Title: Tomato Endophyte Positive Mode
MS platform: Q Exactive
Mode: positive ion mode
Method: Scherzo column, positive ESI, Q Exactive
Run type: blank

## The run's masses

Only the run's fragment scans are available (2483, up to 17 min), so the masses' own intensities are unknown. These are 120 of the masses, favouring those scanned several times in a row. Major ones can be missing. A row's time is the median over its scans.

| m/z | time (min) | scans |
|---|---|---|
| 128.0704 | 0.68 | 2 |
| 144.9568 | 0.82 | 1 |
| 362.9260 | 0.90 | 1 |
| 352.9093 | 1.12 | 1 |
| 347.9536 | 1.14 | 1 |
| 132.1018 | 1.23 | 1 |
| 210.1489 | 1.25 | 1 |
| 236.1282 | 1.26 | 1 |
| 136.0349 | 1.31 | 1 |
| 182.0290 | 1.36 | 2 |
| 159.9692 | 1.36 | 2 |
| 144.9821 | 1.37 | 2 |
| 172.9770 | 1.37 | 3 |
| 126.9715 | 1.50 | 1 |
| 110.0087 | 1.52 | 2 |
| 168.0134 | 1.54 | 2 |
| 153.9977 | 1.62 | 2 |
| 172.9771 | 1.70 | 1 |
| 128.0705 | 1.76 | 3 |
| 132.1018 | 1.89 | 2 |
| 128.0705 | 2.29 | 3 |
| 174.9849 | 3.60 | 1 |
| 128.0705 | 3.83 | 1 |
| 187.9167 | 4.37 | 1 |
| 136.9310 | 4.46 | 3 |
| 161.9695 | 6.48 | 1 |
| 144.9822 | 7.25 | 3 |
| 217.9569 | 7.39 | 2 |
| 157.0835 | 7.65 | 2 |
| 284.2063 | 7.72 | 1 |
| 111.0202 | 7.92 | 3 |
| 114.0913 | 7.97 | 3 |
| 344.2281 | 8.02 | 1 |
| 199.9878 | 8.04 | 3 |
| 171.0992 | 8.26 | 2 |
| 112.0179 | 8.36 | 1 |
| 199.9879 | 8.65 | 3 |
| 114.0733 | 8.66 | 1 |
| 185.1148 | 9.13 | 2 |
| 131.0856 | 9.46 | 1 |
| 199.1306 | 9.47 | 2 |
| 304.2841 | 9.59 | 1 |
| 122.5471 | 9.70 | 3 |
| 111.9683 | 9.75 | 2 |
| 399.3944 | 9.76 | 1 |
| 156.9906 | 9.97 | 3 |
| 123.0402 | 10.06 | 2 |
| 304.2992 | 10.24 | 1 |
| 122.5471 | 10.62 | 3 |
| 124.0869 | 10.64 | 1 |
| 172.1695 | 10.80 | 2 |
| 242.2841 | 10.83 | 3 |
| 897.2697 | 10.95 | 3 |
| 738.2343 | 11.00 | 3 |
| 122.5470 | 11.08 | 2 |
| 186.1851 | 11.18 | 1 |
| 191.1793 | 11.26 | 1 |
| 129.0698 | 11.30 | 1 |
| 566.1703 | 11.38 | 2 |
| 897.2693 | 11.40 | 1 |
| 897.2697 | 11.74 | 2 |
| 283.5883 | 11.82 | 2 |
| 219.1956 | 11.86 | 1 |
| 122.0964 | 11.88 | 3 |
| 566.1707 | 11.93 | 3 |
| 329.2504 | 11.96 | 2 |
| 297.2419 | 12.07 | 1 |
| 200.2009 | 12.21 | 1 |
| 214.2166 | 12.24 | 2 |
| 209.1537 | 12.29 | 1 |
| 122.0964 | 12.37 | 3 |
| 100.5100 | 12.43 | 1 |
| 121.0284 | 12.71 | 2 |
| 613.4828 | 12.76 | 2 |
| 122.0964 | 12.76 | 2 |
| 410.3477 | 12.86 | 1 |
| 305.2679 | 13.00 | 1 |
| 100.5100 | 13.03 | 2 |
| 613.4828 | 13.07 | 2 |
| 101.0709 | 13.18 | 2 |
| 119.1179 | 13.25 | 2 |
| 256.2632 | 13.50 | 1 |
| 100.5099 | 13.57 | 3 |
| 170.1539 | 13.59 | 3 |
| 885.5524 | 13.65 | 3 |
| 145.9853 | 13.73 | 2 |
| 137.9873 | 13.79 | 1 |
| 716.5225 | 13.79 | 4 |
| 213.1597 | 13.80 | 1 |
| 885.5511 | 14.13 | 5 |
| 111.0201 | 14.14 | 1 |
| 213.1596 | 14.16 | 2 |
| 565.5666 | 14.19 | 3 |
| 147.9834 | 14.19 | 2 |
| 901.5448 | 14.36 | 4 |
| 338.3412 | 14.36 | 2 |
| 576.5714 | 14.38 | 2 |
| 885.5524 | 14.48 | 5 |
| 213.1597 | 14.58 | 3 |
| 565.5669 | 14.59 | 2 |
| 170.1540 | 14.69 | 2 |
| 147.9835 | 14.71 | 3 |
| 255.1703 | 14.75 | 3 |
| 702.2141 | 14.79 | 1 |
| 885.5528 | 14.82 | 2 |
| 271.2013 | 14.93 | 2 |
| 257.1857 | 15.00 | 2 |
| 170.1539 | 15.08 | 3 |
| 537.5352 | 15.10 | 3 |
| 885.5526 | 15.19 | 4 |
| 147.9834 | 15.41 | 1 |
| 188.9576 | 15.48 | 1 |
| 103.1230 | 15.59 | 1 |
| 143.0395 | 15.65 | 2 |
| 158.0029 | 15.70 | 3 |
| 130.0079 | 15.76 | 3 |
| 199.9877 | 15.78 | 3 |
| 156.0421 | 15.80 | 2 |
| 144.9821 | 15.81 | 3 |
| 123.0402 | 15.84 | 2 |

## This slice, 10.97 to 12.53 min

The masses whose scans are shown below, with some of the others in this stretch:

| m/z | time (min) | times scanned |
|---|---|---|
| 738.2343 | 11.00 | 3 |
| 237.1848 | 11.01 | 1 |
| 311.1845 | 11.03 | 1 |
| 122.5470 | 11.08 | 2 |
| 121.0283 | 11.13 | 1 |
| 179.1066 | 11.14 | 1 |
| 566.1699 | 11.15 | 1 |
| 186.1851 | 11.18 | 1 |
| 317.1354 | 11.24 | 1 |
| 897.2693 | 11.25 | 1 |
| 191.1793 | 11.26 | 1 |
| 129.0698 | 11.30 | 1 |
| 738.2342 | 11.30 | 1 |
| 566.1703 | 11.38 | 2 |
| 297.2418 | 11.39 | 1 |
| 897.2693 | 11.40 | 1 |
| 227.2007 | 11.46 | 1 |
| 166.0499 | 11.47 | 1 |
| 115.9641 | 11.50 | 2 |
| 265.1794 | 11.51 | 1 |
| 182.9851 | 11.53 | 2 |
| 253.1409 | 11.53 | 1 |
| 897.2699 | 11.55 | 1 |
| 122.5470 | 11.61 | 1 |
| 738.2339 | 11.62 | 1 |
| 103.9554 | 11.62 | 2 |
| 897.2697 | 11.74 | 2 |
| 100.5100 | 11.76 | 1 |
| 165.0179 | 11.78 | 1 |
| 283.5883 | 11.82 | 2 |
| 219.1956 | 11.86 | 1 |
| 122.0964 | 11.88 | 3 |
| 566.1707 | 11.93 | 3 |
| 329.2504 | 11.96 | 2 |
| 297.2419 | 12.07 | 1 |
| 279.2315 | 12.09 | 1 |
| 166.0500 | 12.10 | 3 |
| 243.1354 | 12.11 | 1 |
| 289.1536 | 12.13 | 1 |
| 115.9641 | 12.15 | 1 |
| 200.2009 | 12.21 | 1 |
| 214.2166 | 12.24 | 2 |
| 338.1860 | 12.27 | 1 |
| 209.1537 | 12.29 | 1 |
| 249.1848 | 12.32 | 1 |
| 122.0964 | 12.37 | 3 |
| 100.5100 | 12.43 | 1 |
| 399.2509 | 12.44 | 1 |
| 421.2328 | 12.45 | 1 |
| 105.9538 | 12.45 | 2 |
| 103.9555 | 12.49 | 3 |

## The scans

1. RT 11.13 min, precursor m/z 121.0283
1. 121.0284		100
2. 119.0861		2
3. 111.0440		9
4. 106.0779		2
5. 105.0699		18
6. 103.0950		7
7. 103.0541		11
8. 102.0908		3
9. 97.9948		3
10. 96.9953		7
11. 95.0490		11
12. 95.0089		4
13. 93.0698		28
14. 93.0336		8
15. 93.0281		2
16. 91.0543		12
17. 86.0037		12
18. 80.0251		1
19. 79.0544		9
Composition C7H5O2+; not identified further.

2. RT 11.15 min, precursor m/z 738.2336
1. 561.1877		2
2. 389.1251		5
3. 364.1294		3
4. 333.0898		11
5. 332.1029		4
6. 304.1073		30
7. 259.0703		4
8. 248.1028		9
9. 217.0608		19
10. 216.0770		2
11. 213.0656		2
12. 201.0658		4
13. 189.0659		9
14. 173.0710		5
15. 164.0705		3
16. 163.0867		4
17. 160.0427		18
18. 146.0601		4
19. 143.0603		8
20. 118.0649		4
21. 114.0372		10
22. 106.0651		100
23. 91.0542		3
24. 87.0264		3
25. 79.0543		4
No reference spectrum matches. No formula scored well. Fragments with one fitting formula: 143.0603 C9H7N2+, 106.0651 C7H8N+.

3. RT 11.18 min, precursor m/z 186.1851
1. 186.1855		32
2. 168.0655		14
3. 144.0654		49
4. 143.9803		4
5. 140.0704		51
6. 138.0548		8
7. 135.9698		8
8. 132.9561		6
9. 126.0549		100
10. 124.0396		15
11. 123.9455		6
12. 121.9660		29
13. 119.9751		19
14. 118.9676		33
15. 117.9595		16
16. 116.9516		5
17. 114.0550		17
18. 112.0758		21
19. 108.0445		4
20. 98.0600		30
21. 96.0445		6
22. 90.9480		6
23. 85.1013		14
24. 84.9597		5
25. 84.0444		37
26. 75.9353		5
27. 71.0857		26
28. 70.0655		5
Ion formula probably C11H24NO+. Much of the strong signal is not assigned to this ion.

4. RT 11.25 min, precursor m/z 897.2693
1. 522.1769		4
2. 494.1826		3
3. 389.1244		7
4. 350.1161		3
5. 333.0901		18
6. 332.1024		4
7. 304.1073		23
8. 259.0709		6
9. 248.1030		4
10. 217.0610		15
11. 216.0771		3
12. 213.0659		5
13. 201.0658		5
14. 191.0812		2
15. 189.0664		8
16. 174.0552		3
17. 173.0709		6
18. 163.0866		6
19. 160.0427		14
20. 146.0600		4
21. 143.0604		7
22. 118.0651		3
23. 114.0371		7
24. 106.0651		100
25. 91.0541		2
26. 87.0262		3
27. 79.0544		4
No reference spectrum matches. No formula scored well. Fragments with one fitting formula: 143.0604 C9H7N2+, 106.0651 C7H8N+.

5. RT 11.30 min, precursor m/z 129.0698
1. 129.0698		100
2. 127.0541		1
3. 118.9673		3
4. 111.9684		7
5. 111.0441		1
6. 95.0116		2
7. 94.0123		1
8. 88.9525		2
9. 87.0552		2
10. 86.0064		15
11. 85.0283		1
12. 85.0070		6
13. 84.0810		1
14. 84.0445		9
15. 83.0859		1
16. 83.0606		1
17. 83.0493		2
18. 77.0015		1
Ion formula probably C10H9+.

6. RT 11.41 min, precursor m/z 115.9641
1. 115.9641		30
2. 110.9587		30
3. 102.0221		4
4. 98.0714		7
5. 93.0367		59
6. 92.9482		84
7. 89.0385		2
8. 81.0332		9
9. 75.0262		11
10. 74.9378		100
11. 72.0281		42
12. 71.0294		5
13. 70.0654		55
Likely inorganic or metal-containing ion.

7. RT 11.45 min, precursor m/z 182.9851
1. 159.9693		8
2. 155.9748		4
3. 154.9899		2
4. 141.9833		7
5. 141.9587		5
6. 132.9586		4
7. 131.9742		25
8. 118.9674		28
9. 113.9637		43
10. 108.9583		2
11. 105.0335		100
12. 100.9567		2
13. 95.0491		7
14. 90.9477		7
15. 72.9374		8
Likely inorganic or metal-containing ion.

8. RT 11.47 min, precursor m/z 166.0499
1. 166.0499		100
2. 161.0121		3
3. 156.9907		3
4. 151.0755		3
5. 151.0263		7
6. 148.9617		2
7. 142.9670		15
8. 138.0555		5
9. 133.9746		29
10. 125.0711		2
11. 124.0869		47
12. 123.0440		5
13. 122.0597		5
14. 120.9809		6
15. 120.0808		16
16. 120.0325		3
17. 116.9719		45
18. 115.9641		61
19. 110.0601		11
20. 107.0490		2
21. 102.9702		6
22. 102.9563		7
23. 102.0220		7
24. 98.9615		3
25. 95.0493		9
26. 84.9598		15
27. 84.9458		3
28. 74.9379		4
Ion formula probably C8H8NO3+. Much of the strong signal is not assigned to this ion.

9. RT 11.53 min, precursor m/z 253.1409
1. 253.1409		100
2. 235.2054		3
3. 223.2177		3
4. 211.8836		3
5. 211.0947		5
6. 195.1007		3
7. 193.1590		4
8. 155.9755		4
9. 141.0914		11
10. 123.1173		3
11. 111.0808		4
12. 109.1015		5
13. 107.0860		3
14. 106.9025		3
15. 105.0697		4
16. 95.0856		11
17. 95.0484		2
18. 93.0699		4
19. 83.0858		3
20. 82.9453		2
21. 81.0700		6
Ion formula probably C12H22NaO4+.
Possible structures for C12H22O4 [M+Na]+ (probability):
- 33% Dodecanedioic acid, O=C(O)CCCCCCCCCCC(=O)O
- 67% other
Peaks:
- 81.0700: C6H9+
- 83.0858: C6H11+
- 93.0699: C7H9+
- 95.0484: C6H7O+
- 95.0856: C7H11+
- 105.0697: C8H9+
- 107.0860: C8H11+
- 109.1015: C8H13+
- 111.0808: C7H11O+
- 123.1173: C9H15+
- 141.0914: C8H13O2+
- 211.0947: C9H16NaO4+ (C3H6 lost)
- 253.1409: C12H22NaO4+ (precursor)

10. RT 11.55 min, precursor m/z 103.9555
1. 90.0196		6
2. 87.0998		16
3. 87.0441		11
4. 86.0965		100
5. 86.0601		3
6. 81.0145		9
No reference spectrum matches. No formula scored well.

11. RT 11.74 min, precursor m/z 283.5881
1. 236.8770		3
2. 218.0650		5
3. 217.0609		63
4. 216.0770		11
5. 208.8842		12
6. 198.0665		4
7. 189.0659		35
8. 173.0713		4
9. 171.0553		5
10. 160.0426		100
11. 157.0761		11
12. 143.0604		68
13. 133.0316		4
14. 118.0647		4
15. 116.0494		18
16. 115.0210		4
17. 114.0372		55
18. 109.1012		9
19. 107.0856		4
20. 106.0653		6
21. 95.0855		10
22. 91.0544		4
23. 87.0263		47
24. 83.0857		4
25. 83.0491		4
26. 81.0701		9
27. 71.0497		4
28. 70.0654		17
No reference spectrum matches. No formula scored well. Fragments with one fitting formula: 81.0701 C6H9+, 70.0654 C4H8N+. Possible markers: 70.0654 (proline immonium).

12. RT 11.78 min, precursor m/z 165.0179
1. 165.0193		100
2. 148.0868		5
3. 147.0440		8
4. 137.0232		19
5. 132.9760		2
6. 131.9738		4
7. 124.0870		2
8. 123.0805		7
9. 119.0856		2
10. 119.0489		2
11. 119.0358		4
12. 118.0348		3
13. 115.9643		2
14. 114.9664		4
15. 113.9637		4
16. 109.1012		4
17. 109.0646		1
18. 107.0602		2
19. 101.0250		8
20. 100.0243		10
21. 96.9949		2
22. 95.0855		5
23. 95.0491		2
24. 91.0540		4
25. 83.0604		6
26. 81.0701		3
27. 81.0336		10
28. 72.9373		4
Composition C8H5O4+; not identified further.

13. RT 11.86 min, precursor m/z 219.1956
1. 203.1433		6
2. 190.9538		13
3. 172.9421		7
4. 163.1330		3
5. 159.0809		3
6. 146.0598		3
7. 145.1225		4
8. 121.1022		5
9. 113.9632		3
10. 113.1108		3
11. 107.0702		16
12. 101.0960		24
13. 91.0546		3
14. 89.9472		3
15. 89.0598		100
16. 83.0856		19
[M+H]+ of C12H26O3; best candidate, uncertain: 1-[2-(2-butoxyethoxy)ethoxy]butane, CCCCOCCOCCOCCCC. Likely class: Organooxygen compounds.
Possible structures for C12H26O3 [M+H]+ (probability):
- 70% 1-[2-(2-butoxyethoxy)ethoxy]butane, CCCCOCCOCCOCCCC
- 30% other
Peaks:
- 83.0856: C6H11+
- 101.0960: C6H13O+
- 107.0702: C4H11O3+
- 145.1225: C8H17O2+ (C4H10O lost)

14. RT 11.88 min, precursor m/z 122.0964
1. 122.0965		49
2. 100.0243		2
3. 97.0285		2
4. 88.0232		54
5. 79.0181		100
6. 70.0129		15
Ion formula probably C8H12N+. This spectrum alone may not be enough to confirm it. Much of the strong signal is not assigned to this ion.

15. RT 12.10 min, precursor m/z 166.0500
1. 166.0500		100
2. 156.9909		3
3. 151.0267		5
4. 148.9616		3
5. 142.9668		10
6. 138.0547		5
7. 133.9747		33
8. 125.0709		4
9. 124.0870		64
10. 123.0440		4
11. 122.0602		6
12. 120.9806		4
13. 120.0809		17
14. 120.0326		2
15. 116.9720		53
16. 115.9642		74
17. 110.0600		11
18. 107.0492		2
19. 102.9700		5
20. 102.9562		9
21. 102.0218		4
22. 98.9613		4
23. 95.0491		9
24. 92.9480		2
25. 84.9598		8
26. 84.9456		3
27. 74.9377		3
Ion formula probably C8H8NO3+. Much of the strong signal is not assigned to this ion.

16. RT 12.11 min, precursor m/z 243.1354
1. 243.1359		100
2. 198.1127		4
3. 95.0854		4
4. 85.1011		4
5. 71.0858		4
Ion formula probably C14H20NaO2+. Another ion of the same compound would help confirm this.
Peaks:
- 71.0858: C5H11+
- 85.1011: C6H13+
- 95.0854: C7H11+
- 243.1359: C14H20NaO2+ (precursor)

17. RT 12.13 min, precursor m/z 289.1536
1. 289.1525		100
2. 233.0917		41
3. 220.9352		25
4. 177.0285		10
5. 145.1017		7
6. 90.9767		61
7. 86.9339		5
Ion formula probably C12H27NaO4P+.

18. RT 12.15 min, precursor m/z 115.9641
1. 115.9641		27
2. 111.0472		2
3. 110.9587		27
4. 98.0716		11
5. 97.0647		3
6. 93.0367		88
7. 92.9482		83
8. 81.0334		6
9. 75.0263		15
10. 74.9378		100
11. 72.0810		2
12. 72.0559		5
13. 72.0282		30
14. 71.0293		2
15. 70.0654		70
Likely inorganic or metal-containing ion.

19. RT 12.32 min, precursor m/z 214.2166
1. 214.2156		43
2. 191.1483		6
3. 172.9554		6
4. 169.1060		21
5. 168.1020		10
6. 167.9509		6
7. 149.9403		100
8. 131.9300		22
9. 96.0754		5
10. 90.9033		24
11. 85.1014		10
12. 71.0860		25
Ion formula probably C13H28NO+. This spectrum alone may not be enough to confirm it. Much of the strong signal is not assigned to this ion.

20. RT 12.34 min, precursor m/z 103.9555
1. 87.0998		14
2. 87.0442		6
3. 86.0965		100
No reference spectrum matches. No formula scored well.

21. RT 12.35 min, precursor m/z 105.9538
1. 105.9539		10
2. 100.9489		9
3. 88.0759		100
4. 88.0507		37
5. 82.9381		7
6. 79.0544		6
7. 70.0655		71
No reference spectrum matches. No formula scored well.

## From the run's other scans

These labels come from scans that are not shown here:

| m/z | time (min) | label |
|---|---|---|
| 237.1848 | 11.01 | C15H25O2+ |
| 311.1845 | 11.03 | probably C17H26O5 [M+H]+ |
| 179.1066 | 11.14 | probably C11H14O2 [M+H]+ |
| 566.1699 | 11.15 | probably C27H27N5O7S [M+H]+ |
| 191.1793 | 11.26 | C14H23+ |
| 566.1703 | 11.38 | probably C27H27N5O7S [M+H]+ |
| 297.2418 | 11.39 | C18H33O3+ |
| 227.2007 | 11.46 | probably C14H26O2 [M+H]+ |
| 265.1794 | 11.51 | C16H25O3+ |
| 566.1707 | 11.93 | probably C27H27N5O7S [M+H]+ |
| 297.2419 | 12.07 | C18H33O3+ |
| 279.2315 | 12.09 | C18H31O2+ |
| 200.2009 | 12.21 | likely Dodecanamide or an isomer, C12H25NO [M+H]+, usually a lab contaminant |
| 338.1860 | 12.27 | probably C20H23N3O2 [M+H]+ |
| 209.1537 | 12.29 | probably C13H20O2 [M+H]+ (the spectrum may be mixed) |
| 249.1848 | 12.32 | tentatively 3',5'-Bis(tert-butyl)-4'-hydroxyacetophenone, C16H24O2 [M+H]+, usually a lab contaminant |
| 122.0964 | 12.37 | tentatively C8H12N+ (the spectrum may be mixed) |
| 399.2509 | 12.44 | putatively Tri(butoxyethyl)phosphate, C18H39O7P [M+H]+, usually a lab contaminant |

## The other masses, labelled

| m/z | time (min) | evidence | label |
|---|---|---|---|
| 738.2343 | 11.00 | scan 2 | unknown |
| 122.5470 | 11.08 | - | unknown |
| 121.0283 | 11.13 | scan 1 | probably C7H5O2+ |
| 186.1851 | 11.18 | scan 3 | tentatively C11H24NO+ (the spectrum may be mixed) |
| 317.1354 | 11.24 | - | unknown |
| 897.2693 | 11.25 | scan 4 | unknown |
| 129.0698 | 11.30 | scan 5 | tentatively C10H9+ |
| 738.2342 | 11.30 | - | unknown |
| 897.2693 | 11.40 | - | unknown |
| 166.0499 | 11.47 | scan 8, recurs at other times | tentatively C8H8NO3+ (the spectrum may be mixed) (perhaps background, or a peak's tail) |
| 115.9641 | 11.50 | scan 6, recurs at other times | probably an inorganic or metal-containing ion (perhaps background, or a peak's tail) |
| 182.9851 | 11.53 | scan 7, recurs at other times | probably an inorganic or metal-containing ion (perhaps background, or a peak's tail) |
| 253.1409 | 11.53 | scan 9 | tentatively C12H22NaO4+ |
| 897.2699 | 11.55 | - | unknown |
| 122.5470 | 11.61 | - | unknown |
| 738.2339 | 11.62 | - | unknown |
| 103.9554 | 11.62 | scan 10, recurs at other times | unknown (perhaps background, or a peak's tail) |
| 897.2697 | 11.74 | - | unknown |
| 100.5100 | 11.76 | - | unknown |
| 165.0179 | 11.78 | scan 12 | probably C8H5O4+ |
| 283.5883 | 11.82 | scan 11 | unknown |
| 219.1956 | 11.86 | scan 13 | tentatively 1-[2-(2-butoxyethoxy)ethoxy]butane, C12H26O3 [M+H]+, usually a lab contaminant |
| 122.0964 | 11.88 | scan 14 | tentatively C8H12N+ (the spectrum may be mixed) |
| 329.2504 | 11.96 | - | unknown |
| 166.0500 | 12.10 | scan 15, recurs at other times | tentatively C8H8NO3+ (the spectrum may be mixed) (perhaps background, or a peak's tail) |
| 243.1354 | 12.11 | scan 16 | tentatively C14H20NaO2+ |
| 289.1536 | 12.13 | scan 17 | tentatively C12H27NaO4P+ |
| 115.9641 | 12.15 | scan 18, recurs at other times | probably an inorganic or metal-containing ion (perhaps background, or a peak's tail) |
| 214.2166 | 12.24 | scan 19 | tentatively C13H28NO+ (the spectrum may be mixed) |
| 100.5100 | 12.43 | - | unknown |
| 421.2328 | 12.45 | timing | probably [M+Na]+ of the molecule that gives 399.2509 (putatively Tri(butoxyethyl)phosphate), usually a lab contaminant |
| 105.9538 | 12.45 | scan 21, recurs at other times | unknown (perhaps background, or a peak's tail) |
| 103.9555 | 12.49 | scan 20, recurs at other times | unknown (perhaps background, or a peak's tail) |

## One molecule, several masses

- At 12.44 min, 2 masses probably come from one molecule, putatively Tri(butoxyethyl)phosphate (C18H39O7P), usually a lab contaminant: 399.2509 [M+H]+ and 421.2328 [M+Na]+.